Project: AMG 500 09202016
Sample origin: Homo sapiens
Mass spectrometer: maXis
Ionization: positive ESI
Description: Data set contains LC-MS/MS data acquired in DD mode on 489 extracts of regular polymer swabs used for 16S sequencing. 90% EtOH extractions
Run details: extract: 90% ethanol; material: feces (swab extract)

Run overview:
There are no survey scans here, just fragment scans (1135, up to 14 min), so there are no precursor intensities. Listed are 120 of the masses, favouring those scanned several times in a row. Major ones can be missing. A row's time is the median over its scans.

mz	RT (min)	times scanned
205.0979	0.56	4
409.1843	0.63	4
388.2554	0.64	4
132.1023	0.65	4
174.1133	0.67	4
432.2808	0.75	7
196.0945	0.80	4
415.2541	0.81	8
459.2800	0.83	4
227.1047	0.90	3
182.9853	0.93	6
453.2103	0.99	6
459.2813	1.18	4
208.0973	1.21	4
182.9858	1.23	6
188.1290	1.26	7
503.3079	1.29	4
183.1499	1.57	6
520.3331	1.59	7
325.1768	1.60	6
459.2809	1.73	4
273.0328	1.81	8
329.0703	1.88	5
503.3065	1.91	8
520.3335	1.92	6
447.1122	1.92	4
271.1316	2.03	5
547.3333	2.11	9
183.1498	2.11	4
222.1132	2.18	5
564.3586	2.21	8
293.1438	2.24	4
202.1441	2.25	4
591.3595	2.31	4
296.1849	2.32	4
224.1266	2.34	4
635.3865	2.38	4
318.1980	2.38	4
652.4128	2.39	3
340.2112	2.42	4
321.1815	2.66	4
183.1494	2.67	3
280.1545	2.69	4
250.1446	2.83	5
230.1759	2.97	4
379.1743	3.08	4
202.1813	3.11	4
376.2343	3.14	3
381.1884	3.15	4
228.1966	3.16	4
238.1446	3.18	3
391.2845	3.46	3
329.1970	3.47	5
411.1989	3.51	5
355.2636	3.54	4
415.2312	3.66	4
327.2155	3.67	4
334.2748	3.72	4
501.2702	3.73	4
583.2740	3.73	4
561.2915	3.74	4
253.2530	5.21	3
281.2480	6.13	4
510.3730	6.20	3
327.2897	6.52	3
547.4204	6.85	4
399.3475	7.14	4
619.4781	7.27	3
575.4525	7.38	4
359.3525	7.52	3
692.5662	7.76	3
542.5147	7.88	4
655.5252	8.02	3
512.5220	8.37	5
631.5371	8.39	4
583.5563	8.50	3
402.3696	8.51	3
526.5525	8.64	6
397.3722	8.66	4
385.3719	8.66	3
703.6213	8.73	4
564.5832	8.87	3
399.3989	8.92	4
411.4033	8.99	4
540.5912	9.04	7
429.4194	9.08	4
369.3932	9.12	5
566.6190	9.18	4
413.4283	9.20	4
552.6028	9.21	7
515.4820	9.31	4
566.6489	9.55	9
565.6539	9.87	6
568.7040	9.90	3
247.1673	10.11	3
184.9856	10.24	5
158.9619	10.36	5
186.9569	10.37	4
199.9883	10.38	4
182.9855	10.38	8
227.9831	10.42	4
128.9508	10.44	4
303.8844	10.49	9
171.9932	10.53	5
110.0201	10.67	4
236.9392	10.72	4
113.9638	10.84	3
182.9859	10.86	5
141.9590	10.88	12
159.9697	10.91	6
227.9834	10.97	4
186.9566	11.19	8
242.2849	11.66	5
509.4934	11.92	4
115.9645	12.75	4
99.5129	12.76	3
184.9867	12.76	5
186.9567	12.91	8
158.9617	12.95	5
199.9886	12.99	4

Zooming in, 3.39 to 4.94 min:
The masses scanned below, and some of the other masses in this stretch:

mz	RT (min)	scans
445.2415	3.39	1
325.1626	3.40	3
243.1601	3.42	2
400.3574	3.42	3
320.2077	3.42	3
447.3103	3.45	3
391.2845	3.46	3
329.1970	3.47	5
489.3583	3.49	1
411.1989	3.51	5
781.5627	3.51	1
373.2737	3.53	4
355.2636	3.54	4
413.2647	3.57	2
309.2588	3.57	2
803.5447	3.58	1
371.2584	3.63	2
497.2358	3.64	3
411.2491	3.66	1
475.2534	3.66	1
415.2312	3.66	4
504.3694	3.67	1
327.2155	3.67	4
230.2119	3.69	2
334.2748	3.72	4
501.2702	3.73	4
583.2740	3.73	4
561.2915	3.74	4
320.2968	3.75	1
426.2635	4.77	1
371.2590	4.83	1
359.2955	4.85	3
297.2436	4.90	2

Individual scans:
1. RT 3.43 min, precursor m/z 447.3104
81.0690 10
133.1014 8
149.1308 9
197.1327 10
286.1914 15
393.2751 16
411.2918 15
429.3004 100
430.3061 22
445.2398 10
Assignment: Fragments: 429.3004 C27H41O4+, 197.1327 C15H17+, 133.1014 C10H13+, 81.0690 C6H9+. Ion formula C27H43O5+; adduct and structure open. Estimated probability 0.97.

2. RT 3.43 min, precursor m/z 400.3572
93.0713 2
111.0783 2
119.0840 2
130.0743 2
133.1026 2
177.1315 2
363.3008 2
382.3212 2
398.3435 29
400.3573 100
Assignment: Tentative composition C27H46NO+. A better scan would help confirm this.

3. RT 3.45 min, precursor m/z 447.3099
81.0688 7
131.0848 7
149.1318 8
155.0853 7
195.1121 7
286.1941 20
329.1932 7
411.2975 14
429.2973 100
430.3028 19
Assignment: Peaks explained: 429.2973 C27H41O4+, 149.1318 C11H17+. Tentative composition C27H43O5+. Estimated probability 0.55.
Structure candidates for C27H42O5 [M+H]+, most likely first: CC(CCC(=O)O)C1CCC2(C)C3C(=O)CC4C(C)(C)C(O)CCC4(C)C3C(=O)CC12C, p=0.19 | CC1CCC2(OC1)OC1CC3C4CCC5CC(O)CCC5(C)C4C(=O)C(O)C3(C)C1C2C, p=0.07 | something else, p=0.74

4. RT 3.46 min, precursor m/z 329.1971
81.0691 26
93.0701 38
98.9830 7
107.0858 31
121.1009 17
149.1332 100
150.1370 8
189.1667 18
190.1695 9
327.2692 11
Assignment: Ion C17H29O6+, likely [M+H]+ of C17H28O6; structure open. Estimated probability 0.92.

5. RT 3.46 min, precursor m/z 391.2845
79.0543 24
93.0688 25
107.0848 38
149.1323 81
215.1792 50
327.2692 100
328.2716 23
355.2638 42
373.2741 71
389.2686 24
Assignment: Fragments: 373.2741 C24H37O3+, 355.2638 C24H35O2+, 327.2692 C23H35O+, 215.1792 C16H23+, 149.1323 C11H17+, 107.0848 C8H11+. Ion formula C24H39O4+; adduct and structure open. Estimated probability 1.00. Class: Steroids and steroid derivatives.

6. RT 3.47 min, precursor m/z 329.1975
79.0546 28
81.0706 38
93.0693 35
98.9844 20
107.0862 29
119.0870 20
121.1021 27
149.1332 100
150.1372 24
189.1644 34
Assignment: Fragment formulas: 149.1332 C11H17+, 93.0693 C7H9+, 81.0706 C6H9+. Ion C17H29O6+, likely [M+H]+ of C17H28O6; structure open. Estimated probability 0.91.

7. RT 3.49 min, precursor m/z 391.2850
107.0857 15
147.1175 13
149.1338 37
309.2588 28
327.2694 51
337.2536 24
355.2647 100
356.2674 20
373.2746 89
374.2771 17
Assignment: Ion formula C24H39O4+; adduct and structure open. Estimated probability 1.00.

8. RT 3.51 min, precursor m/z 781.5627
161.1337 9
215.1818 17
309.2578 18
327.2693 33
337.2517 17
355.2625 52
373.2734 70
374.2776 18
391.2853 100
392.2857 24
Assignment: Fragment formulas: 391.2853 C24H39O4+, 373.2734 C24H37O3+. Ion formula C48H77O8+; adduct and structure open. Estimated probability 1.00. Class: Steroids and steroid derivatives.

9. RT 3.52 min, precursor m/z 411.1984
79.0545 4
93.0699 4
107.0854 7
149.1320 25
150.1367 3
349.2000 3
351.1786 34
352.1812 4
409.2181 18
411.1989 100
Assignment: Ion C19H32NaO8+, likely [M+Na]+ of C19H32O8; structure open. Estimated probability 0.96.

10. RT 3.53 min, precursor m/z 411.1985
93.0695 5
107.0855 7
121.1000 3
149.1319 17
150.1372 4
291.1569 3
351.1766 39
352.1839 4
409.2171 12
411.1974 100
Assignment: Ion C19H32NaO8+, likely [M+Na]+ of C19H32O8; structure open. Estimated probability 0.95. Class: Carboxylic acids and derivatives.

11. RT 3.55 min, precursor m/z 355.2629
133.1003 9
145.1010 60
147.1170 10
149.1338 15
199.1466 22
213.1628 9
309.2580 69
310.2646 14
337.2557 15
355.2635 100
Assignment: Fragment formulas: 309.2580 C23H33+, 199.1466 C15H19+, 145.1010 C11H13+. Ion formula C24H35O2+; adduct and structure open. Estimated probability 1.00. Class: Steroids and steroid derivatives.

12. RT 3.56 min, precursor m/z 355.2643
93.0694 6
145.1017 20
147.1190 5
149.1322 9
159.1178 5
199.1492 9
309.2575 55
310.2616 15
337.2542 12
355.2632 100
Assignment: Ion formula C24H35O2+; adduct and structure open. Estimated probability 1.00. Class: Steroids and steroid derivatives.

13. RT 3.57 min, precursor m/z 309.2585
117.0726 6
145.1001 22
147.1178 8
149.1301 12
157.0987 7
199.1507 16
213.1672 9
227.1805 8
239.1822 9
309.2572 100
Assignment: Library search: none. No formula scored well. Small ions: 147.1178 C11H15+.

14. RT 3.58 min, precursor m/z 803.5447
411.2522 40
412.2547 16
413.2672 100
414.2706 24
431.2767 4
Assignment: Ion formula C48H76NaO8+; adduct and structure open. Estimated probability 1.00. Class: Steroids and steroid derivatives.

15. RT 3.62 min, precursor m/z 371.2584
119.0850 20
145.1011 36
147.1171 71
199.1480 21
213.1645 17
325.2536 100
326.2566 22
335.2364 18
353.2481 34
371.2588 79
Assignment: Ion formula C24H35O3+; adduct and structure open. Estimated probability 1.00. Class: Steroids and steroid derivatives.

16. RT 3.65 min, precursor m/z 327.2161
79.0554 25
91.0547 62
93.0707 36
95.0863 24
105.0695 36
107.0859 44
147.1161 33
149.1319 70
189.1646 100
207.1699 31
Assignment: Ion C18H31O5+, likely [M+H]+ of C18H30O5; structure open. Estimated probability 0.92.

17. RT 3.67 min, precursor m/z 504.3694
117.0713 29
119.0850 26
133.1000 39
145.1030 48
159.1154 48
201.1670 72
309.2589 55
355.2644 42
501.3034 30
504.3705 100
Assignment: Tentative composition C30H50NO5+.

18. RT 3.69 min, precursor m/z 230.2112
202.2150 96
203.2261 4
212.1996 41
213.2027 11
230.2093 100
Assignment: Ion C13H28NO2+, likely [M+H]+ of C13H27NO2; structure open. Estimated probability 0.97.

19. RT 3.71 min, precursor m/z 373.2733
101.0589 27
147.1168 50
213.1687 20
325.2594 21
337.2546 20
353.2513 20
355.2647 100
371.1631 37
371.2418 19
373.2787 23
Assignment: Tentative composition C24H37O3+.

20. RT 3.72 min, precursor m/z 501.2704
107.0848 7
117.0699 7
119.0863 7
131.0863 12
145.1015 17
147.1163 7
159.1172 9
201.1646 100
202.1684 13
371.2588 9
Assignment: Peaks explained: 371.2588 C24H35O3+, 201.1646 C15H21+, 159.1172 C12H15+, 147.1163 C11H15+, 145.1015 C11H13+, 131.0863 C10H11+. Ion C25H41O10+, likely [M+H]+ of C25H40O10; structure open. Estimated probability 0.80.

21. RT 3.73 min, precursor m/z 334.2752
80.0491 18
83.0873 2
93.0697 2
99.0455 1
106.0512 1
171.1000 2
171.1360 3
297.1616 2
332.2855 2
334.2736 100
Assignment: Ion C21H36NO2+, likely [M+H]+ of C21H35NO2; structure open. Estimated probability 0.71.

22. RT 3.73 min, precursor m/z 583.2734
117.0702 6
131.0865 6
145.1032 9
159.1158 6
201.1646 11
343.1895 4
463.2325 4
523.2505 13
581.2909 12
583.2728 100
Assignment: Tentative composition C27H44NaO12+. A better scan would help confirm this. Estimated probability 0.82.

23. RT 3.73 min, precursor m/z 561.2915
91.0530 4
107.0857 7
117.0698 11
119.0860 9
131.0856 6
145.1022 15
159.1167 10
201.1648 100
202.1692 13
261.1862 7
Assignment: Tentative composition C27H45O12+. This ion alone may not settle the call. Estimated probability 0.51.

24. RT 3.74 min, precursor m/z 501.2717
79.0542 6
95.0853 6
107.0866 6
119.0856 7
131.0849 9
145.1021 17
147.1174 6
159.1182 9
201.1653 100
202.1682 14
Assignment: Ion C25H41O10+, likely [M+H]+ of C25H40O10; structure open.

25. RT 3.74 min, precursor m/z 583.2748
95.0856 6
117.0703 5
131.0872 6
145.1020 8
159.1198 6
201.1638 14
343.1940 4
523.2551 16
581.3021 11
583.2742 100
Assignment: Tentative composition C27H44NaO12+. A better scan would help confirm this. Estimated probability 0.81.

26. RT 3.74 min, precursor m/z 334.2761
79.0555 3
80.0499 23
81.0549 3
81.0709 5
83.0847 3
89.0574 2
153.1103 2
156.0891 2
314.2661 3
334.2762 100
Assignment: Tentative composition C21H36NO2+. A better scan would help confirm this. Estimated probability 0.80.

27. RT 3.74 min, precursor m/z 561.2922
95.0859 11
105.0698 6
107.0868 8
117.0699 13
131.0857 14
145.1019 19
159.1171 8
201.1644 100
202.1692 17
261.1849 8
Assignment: Tentative composition C27H45O12+. This ion alone may not settle the call. Estimated probability 0.64.

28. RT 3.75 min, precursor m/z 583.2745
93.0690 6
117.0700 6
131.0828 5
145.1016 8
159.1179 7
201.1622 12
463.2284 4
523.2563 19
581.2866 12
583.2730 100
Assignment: Tentative composition C27H44NaO12+. A better scan would help confirm this. Estimated probability 0.84.

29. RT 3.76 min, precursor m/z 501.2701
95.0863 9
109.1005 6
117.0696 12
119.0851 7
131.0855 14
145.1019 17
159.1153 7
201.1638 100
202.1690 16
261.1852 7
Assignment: Ion C25H41O10+, likely [M+H]+ of C25H40O10; structure open. Estimated probability 0.80.

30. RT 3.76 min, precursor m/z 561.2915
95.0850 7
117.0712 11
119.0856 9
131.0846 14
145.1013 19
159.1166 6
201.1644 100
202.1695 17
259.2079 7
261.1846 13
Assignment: Tentative composition C27H45O12+. This ion alone may not settle the call. Estimated probability 0.54.

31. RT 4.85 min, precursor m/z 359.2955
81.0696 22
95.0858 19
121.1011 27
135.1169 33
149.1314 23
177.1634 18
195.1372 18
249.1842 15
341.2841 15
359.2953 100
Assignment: Fragment formulas: 149.1314 C11H17+, 135.1169 C10H15+, 121.1011 C9H13+. Neutral formula C24H40O3 ([M+H-H2O]+); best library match Lithocholic acid, SMILES O=C(O)CCC(C)C1CCC2C3CCC4CC(O)CCC4(C)C3CCC12C.

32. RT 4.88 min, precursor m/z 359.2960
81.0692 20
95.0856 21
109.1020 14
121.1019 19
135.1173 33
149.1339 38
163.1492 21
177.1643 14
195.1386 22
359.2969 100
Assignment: Peaks explained: 195.1386 C12H19O2+, 135.1173 C10H15+. Tentatively Lithocholic acid, CC(CCC(=O)O)C1CCC2C3CCC4CC(O)CCC4(C)C3CCC12C (C24H40O3, [M+H-H2O]+). Estimated probability 0.52. Class: Steroids and steroid derivatives.
Structure candidates for C24H40O3 [M+H-H2O]+, most likely first: Lithocholic acid, CC(CCC(=O)O)C1CCC2C3CCC4CC(O)CCC4(C)C3CCC12C, p=0.52 | CC(CCC(=O)O)C1CCC2C3CCC4(O)CCCCC4(C)C3CCC12C, p=0.04 | CC(CCC(=O)O)C1CCC2C3CCC4CCCC(O)C4(C)C3CCC12C, p=0.04 | something else, p=0.40

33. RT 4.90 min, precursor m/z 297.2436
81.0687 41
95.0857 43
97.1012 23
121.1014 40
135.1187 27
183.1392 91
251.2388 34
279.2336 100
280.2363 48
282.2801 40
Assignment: Peaks explained: 121.1014 C9H13+, 97.1012 C7H13+, 95.0857 C7H11+, 81.0687 C6H9+. Ion C18H33O3+, likely [M+H]+ of C18H32O3; structure open.

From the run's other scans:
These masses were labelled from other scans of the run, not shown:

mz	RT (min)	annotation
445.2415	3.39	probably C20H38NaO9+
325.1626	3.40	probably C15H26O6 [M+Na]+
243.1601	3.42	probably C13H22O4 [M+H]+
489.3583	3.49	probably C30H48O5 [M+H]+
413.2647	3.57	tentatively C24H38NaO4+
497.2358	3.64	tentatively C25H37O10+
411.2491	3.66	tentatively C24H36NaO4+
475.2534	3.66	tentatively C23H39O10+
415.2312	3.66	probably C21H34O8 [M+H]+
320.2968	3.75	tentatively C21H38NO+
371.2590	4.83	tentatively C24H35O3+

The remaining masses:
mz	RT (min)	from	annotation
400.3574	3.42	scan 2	tentatively C27H46NO+
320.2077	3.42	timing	probably [M+NH4]+ of the molecule that gives 325.1626 (C15H26O6)
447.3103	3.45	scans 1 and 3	C27H43O5+
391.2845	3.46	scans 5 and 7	C24H39O4+
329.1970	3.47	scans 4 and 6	probably C17H28O6 [M+H]+
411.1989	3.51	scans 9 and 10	probably C19H32O8 [M+Na]+
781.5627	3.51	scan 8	C48H77O8+
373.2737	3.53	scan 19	tentatively C24H37O3+
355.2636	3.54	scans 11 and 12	C24H35O2+
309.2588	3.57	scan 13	not assigned
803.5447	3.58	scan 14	C48H76NaO8+
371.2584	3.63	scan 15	C24H35O3+
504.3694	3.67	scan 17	tentatively C30H50NO5+
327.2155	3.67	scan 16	probably C18H30O5 [M+H]+
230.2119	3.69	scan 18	probably C13H27NO2 [M+H]+
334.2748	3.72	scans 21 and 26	probably C21H35NO2 [M+H]+
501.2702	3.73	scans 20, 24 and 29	probably C25H40O10 [M+H]+
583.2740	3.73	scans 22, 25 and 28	tentatively C27H44NaO12+
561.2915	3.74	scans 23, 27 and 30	tentatively C27H45O12+
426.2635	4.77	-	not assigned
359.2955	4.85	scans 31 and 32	putatively Lithocholic acid, C24H40O3 [M+H-H2O]+
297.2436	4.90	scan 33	probably C18H32O3 [M+H]+

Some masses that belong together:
- At 3.40 min, 2 masses probably come from one molecule, C15H26O6: 325.1626 [M+Na]+ and 320.2077 [M+NH4]+.